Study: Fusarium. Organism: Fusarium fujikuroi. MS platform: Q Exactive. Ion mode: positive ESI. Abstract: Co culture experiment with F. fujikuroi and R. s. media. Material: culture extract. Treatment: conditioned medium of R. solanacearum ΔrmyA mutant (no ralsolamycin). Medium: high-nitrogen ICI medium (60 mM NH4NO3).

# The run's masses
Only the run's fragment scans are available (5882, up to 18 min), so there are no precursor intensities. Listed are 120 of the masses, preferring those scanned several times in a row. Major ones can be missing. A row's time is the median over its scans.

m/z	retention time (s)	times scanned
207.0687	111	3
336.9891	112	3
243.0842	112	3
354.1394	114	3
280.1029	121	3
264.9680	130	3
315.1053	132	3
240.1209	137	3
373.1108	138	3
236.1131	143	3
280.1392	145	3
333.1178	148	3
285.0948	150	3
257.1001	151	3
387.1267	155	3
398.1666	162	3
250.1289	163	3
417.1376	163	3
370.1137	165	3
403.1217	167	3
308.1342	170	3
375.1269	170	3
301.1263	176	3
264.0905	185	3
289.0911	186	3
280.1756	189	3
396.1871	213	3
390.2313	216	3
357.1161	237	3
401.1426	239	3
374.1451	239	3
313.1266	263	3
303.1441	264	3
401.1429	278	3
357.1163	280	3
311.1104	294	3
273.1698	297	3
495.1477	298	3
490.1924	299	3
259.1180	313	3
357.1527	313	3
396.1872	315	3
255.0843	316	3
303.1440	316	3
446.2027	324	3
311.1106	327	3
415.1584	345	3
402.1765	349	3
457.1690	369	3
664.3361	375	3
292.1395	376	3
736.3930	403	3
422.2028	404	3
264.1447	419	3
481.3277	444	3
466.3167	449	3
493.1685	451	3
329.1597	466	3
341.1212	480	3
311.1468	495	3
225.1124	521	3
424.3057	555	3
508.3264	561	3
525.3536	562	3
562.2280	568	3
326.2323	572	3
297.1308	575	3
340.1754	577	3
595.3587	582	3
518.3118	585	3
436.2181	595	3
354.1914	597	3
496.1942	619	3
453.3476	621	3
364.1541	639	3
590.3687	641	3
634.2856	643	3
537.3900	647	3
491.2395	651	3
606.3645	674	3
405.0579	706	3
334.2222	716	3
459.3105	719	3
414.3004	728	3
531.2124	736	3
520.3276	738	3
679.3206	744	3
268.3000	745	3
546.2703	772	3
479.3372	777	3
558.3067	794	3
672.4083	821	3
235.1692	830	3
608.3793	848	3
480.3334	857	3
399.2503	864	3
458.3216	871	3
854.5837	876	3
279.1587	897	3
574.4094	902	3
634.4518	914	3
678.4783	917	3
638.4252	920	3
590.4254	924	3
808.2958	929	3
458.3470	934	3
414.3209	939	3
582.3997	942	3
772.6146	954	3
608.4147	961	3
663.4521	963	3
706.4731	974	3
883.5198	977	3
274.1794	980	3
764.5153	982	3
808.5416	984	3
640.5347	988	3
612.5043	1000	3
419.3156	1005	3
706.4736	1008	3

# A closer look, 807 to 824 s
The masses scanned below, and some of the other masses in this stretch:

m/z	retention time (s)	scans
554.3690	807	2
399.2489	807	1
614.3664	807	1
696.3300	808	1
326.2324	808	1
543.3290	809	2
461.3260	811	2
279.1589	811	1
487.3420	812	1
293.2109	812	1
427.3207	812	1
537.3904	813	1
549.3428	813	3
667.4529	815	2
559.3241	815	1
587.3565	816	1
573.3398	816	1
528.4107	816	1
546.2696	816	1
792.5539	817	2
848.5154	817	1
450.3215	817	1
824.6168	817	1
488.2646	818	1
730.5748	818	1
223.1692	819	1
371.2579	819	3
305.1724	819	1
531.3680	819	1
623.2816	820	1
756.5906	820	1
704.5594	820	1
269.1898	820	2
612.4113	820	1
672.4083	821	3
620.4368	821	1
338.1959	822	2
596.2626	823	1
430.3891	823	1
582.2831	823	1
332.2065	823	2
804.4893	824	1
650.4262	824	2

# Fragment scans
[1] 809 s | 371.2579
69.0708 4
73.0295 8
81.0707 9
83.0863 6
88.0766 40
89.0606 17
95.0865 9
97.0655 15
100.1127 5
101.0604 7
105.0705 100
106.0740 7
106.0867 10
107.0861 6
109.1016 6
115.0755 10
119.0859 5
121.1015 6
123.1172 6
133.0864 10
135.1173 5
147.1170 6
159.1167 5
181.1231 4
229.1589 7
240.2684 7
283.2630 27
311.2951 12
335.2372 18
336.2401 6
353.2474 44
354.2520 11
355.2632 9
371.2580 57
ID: The ion is C24H35O3+.
Fragment ions: 371.2580 precursor; 353.2474 C24H33O2+ (H2O lost); 335.2372 C24H31O+ (2 H2O lost); 229.1589 C16H21O+; 181.1231 C11H17O2+; 159.1167 C12H15+; 147.1170 C11H15+; 135.1173 C10H15+; 123.1172 C9H15+; 121.1015 C9H13+; 119.0859 C9H11+; 115.0755 C6H11O2+; 109.1016 C8H13+; 107.0861 C8H11+; 105.0705 C8H9+; 101.0604 C5H9O2+; 97.0655 C6H9O+; 95.0865 C7H11+; 83.0863 C6H11+; 81.0707 C6H9+; 73.0295 C3H5O2+; 69.0708 C5H9+

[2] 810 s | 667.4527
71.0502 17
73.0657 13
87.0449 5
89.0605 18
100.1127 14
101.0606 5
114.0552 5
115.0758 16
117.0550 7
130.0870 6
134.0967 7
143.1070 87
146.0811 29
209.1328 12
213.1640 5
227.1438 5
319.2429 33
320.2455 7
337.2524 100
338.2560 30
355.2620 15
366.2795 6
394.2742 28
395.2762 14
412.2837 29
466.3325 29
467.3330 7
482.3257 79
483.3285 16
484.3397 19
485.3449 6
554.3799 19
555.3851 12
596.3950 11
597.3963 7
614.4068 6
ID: Fragments with one fitting formula: 146.0811 C6H12NO3+, 134.0967 C9H12N+, 117.0550 C5H9O3+, 114.0552 C5H8NO2+, 101.0606 C5H9O2+, 100.1127 C6H14N+, 89.0605 C4H9O2+, 87.0449 C4H7O2+, 73.0657 C4H9O+, 71.0502 C4H7O+. Commonly read as 89.0605 (polyethylene glycol unit), though other structures fit.

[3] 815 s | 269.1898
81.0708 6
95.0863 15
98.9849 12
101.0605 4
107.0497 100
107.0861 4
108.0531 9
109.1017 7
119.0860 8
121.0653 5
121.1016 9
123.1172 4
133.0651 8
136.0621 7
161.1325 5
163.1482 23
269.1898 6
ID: The ion is C19H25O+.
Fragment ions: 269.1898 precursor; 163.1482 C12H19+; 161.1325 C12H17+; 133.0651 C9H9O+; 123.1172 C9H15+; 121.1016 C9H13+; 121.0653 C8H9O+; 119.0860 C9H11+; 109.1017 C8H13+; 107.0861 C8H11+; 107.0497 C7H7O+; 95.0863 C7H11+; 81.0708 C6H9+

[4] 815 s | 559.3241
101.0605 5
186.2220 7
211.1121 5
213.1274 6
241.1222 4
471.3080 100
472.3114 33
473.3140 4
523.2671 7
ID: Tentative composition C30H48NaO8+. Another ion of the same compound would help confirm this.
Fragment ions: 471.3080 C27H44NaO5+ (C3H4O3 lost); 213.1274 C15H17O+; 211.1121 C15H15O+; 101.0605 C5H9O2+

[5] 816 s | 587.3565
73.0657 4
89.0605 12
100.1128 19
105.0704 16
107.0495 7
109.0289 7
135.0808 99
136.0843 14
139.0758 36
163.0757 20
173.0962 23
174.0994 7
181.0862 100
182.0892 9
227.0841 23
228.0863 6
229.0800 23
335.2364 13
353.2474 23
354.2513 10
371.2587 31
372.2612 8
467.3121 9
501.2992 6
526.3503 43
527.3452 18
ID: Fragments with one fitting formula: 105.0704 C8H9+, 100.1128 C6H14N+, 89.0605 C4H9O2+.

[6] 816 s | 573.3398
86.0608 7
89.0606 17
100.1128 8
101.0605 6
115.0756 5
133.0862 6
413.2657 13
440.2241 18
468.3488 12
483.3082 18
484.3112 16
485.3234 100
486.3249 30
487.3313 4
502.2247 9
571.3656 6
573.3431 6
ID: Fragments with one fitting formula: 101.0605 C5H9O2+, 100.1128 C6H14N+, 89.0606 C4H9O2+, 86.0608 C4H8NO+. Commonly read as 89.0606 (polyethylene glycol unit), though other structures fit.

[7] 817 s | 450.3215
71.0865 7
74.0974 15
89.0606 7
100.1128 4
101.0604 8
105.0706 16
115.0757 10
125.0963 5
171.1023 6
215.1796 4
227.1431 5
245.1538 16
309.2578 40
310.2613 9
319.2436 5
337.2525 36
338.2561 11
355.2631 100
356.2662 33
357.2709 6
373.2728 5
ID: [M+NH4]+ of C26H40O5; best candidate, uncertain: CC(=O)OC1CCC2(C)C(CCC3C2CC(=O)C2(C)C(C(C)CCC(=O)O)CCC32)C1. Likely class: Steroids and steroid derivatives.
Structure candidates for C26H40O5 [M+NH4]+, most likely first: CC(=O)OC1CCC2(C)C(CCC3C2CC(=O)C2(C)C(C(C)CCC(=O)O)CCC32)C1, p=54%; CC(=O)OC1CCC2(C)C(CC(=O)C3C2CCC2(C)C(C(C)CCC(=O)O)CCC32)C1, p=3%; other, p=43%
Fragment ions: 373.2728 C24H37O3+ (C2H7NO2 lost); 355.2631 C24H35O2+; 337.2525 C24H33O+; 319.2436 C24H31+; 309.2578 C23H33+; 245.1538 C16H21O2+; 227.1431 C16H19O+; 215.1796 C16H23+; 171.1023 C9H15O3+; 125.0963 C8H13O+; 115.0757 C6H11O2+; 105.0706 C8H9+; 101.0604 C5H9O2+; 71.0865 C5H11+

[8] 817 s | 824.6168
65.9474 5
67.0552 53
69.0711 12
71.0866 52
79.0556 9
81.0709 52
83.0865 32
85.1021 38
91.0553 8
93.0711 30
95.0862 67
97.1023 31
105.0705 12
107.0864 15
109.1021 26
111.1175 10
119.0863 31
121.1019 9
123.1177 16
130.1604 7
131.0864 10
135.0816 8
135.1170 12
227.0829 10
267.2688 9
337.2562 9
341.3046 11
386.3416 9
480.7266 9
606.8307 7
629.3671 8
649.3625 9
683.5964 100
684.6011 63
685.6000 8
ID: Lipid: PE 42:4 (C47H86NO8P, [M+H]+). Only the total of carbons and double bonds is known.
Fragment ions: 683.5964 C45H79O4+; 386.3416 C26H44NO+; 341.3046 C21H41O3+; 337.2562 C24H33O+; 267.2688 C18H35O+; 227.0829 C11H16O3P+; 135.1170 C10H15+; 135.0816 C9H11O+; 131.0864 C10H11+; 130.1604 C8H20N+; 123.1177 C9H15+; 121.1019 C9H13+; 119.0863 C9H11+; 111.1175 C8H15+; 109.1021 C8H13+; 107.0864 C8H11+; 105.0705 C8H9+; 97.1023 C7H13+; 95.0862 C7H11+; 93.0711 C7H9+; 91.0553 C7H7+; 85.1021 C6H13+; 83.0865 C6H11+; 81.0709 C6H9+; 79.0556 C6H7+; 71.0866 C5H11+; 69.0711 C5H9+; 67.0552 C5H7+

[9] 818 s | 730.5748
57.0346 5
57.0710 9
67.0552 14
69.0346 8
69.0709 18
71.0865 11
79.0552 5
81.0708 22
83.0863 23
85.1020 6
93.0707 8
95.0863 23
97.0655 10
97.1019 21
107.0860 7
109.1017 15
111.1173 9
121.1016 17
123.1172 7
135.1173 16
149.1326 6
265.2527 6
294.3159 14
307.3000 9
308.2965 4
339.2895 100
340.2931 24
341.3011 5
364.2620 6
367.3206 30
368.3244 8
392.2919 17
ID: The ion is C41H81NO7P+. Likely class: Glycerophospholipids.
Fragment ions: 392.2919 C20H43NO4P+; 367.3206 C23H43O3+; 364.2620 C18H39NO4P+; 339.2895 C21H39O3+; 308.2965 C20H38NO+; 307.3000 C21H39O+; 294.3159 C20H40N+; 265.2527 C18H33O+; 149.1326 C11H17+; 135.1173 C10H15+; 123.1172 C9H15+; 121.1016 C9H13+; 111.1173 C8H15+; 109.1017 C8H13+; 107.0860 C8H11+; 97.1019 C7H13+; 97.0655 C6H9O+; 95.0863 C7H11+; 93.0707 C7H9+; 85.1020 C6H13+; 83.0863 C6H11+; 81.0708 C6H9+; 79.0552 C6H7+; 71.0865 C5H11+; 69.0709 C5H9+; 69.0346 C4H5O+; 67.0552 C5H7+; 57.0710 C4H9+; 57.0346 C3H5O+

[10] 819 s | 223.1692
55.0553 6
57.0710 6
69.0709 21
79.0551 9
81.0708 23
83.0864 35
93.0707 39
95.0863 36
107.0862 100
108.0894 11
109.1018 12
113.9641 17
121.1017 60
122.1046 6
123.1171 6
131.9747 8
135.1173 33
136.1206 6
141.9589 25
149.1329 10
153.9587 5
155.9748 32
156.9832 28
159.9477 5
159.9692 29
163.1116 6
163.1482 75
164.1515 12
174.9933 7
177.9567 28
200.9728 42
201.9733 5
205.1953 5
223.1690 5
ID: The ion is C14H23O2+.
Structure candidates for C14H22O2 [M+H]+, most likely first: COC(=O)C1CCCC2C1=CCCC2(C)C, p=5%; COC(=O)C1CC2(C(C)C)C=CC1(C)CC2, p=4%; COC(=O)C1CCC2C(=CCCC2(C)C)C1, p=3%; other, p=88%
Fragment ions: 223.1690 precursor; 163.1482 C12H19+ (C2H4O2 lost); 163.1116 C11H15O+ (C3H8O lost); 149.1329 C11H17+ (C3H6O2 lost); 135.1173 C10H15+ (C4H8O2 lost); 123.1171 C9H15+; 121.1017 C9H13+; 109.1018 C8H13+; 107.0862 C8H11+; 95.0863 C7H11+; 93.0707 C7H9+; 83.0864 C6H11+; 81.0708 C6H9+; 79.0551 C6H7+; 69.0709 C5H9+; 57.0710 C4H9+; 55.0553 C4H7+

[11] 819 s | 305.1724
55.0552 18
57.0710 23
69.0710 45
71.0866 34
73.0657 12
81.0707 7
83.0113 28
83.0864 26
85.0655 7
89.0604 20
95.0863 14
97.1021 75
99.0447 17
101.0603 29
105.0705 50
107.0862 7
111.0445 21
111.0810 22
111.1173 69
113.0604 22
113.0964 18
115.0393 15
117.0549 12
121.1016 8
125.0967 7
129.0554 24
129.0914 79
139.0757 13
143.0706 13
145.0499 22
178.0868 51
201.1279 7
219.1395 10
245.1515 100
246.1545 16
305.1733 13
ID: C16H26NaO4+; most likely C16H26O4 as [M+Na]+. No structure assigned. Another ion of the same compound would help confirm this.
Fragment ions: 305.1733 precursor; 245.1515 C14H22NaO2+ (C2H4O2 lost); 219.1395 C14H19O2+; 201.1279 C14H17O+; 145.0499 C6H9O4+; 139.0757 C8H11O2+; 129.0914 C7H13O2+; 129.0554 C6H9O3+; 125.0967 C8H13O+; 121.1016 C9H13+; 117.0549 C5H9O3+; 115.0393 C5H7O3+; 113.0964 C7H13O+; 113.0604 C6H9O2+; 111.1173 C8H15+; 111.0810 C7H11O+; 111.0445 C6H7O2+; 107.0862 C8H11+; 105.0705 C8H9+; 101.0603 C5H9O2+; 99.0447 C5H7O2+; 97.1021 C7H13+; 95.0863 C7H11+; 85.0655 C5H9O+; 83.0864 C6H11+; 83.0113 C2H4NaO2+; 81.0707 C6H9+; 73.0657 C4H9O+; 71.0866 C5H11+; 69.0710 C5H9+; 57.0710 C4H9+; 55.0552 C4H7+

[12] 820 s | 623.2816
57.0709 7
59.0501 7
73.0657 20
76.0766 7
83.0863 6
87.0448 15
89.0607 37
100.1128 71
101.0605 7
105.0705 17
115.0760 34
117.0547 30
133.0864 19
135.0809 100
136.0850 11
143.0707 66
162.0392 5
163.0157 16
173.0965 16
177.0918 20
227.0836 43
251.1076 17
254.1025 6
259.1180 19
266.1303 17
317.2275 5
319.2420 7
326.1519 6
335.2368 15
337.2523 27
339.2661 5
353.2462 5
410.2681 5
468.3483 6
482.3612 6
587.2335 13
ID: Fragments with one fitting formula: 117.0547 C5H9O3+, 105.0705 C8H9+, 101.0605 C5H9O2+, 100.1128 C6H14N+, 89.0607 C4H9O2+, 87.0448 C4H7O2+, 83.0863 C6H11+, 76.0766 C3H10NO+, 73.0657 C4H9O+, 59.0501 C3H7O+, 57.0709 C4H9+. Commonly read as 89.0607 (polyethylene glycol unit), though other structures fit.

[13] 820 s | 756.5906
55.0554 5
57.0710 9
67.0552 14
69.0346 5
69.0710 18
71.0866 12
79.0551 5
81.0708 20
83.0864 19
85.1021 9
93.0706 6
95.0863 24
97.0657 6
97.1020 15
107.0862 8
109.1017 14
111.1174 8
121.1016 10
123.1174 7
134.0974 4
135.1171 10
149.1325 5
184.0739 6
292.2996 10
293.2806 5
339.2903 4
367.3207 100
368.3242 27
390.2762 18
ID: C43H83NO7P+; most likely C43H82NO7P as [M+H]+. No structure assigned. Likely class: Glycerophospholipids.
Fragment ions: 390.2762 C20H41NO4P+; 367.3207 C23H43O3+; 339.2903 C21H39O3+; 292.2996 C20H38N+; 184.0739 C5H15NO4P+; 149.1325 C11H17+; 135.1171 C10H15+; 134.0974 C9H12N+; 123.1174 C9H15+; 121.1016 C9H13+; 111.1174 C8H15+; 109.1017 C8H13+; 107.0862 C8H11+; 97.1020 C7H13+; 97.0657 C6H9O+; 95.0863 C7H11+; 93.0706 C7H9+; 85.1021 C6H13+; 83.0864 C6H11+; 81.0708 C6H9+; 79.0551 C6H7+; 71.0866 C5H11+; 69.0710 C5H9+; 69.0346 C4H5O+; 67.0552 C5H7+; 57.0710 C4H9+; 55.0554 C4H7+

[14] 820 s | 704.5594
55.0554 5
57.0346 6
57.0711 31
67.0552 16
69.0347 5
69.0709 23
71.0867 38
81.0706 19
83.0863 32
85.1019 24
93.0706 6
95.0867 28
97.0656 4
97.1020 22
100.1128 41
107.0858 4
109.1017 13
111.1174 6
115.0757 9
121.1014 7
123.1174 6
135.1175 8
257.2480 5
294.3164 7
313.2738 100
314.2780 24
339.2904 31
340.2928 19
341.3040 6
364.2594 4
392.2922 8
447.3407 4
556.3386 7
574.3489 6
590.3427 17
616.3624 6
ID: Likely the lipid PE O-34:1 (C39H78NO7P, [M+H]+).
Fragment ions: 392.2922 C20H43NO4P+; 339.2904 C21H39O3+; 313.2738 C19H37O3+; 294.3164 C20H40N+; 257.2480 C16H33O2+; 135.1175 C10H15+; 123.1174 C9H15+; 121.1014 C9H13+; 115.0757 C6H11O2+; 111.1174 C8H15+; 109.1017 C8H13+; 107.0858 C8H11+; 100.1128 C6H14N+; 97.1020 C7H13+; 97.0656 C6H9O+; 95.0867 C7H11+; 93.0706 C7H9+; 85.1019 C6H13+; 83.0863 C6H11+; 81.0706 C6H9+; 71.0867 C5H11+; 69.0709 C5H9+; 69.0347 C4H5O+; 67.0552 C5H7+; 57.0711 C4H9+; 57.0346 C3H5O+; 55.0554 C4H7+

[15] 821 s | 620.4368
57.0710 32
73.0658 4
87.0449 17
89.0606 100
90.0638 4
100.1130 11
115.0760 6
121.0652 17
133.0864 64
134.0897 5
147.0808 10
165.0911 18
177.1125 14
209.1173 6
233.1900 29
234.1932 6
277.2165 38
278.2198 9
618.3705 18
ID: The ion is C32H62NO10+.
Fragment ions: 277.2165 C18H29O2+; 233.1900 C16H25O+; 209.1173 C12H17O3+; 177.1125 C8H17O4+; 165.0911 C10H13O2+; 147.0808 C10H11O+; 133.0864 C6H13O3+; 121.0652 C8H9O+; 115.0760 C6H11O2+; 89.0606 C4H9O2+; 87.0449 C4H7O2+; 73.0658 C4H9O+; 57.0710 C4H9+

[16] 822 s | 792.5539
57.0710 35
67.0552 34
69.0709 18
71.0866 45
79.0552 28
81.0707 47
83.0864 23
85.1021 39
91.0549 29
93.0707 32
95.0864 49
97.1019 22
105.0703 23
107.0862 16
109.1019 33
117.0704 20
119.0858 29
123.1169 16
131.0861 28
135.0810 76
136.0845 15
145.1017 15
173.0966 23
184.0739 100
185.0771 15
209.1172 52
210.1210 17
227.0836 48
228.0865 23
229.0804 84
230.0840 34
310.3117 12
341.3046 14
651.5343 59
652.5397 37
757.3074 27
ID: The ion is C45H79NO8P+. Likely class: Glycerophospholipids.
Fragment ions: 341.3046 C21H41O3+; 310.3117 C20H40NO+; 227.0836 C11H16O3P+; 209.1172 C12H17O3+; 184.0739 C5H15NO4P+; 173.0966 C12H13O+; 145.1017 C11H13+; 135.0810 C9H11O+; 131.0861 C10H11+; 123.1169 C9H15+; 119.0858 C9H11+; 117.0704 C9H9+; 109.1019 C8H13+; 107.0862 C8H11+; 105.0703 C8H9+; 97.1019 C7H13+; 95.0864 C7H11+; 93.0707 C7H9+; 91.0549 C7H7+; 85.1021 C6H13+; 83.0864 C6H11+; 81.0707 C6H9+; 79.0552 C6H7+; 71.0866 C5H11+; 69.0709 C5H9+; 67.0552 C5H7+; 57.0710 C4H9+

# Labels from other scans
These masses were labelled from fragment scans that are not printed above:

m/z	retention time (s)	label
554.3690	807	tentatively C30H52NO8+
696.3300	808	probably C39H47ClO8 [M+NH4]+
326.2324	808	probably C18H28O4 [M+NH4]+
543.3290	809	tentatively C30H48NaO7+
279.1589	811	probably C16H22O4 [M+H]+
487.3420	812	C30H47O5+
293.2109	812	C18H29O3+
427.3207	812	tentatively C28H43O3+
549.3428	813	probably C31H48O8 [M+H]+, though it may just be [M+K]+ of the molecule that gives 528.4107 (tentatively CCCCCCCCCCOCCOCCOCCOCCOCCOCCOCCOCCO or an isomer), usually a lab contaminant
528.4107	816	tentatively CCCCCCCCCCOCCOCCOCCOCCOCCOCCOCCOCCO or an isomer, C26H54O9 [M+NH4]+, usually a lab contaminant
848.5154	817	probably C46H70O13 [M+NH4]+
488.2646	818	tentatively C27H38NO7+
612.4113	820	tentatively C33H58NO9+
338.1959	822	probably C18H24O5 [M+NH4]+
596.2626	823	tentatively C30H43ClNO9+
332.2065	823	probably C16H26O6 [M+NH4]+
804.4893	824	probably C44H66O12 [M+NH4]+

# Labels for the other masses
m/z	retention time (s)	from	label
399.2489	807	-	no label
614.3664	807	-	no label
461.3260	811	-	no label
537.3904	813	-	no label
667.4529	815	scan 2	no label
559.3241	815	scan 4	tentatively C30H48NaO8+
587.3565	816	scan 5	no label
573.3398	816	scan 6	no label
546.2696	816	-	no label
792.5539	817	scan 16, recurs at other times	C45H79NO8P+ (perhaps background, or a peak's tail)
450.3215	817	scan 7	tentatively CC(=O)OC1CCC2(C)C(CCC3C2CC(=O)C2(C)C(C(C)CCC(=O)O)CCC32)C1, C26H40O5 [M+NH4]+
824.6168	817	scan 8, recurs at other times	PE 42:4, C47H86NO8P [M+H]+ (perhaps background, or a peak's tail)
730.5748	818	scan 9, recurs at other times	C41H81NO7P+ (perhaps background, or a peak's tail)
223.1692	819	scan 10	C14H23O2+
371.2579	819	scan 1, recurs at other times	C24H35O3+ (perhaps background, or a peak's tail)
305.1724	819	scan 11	probably C16H26O4 [M+Na]+
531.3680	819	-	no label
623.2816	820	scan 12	no label
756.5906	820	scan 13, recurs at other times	probably C43H82NO7P [M+H]+ (perhaps background, or a peak's tail)
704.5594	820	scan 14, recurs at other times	likely PE O-34:1, C39H78NO7P [M+H]+ (perhaps background, or a peak's tail)
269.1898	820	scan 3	C19H25O+
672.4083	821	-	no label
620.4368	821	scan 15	C32H62NO10+
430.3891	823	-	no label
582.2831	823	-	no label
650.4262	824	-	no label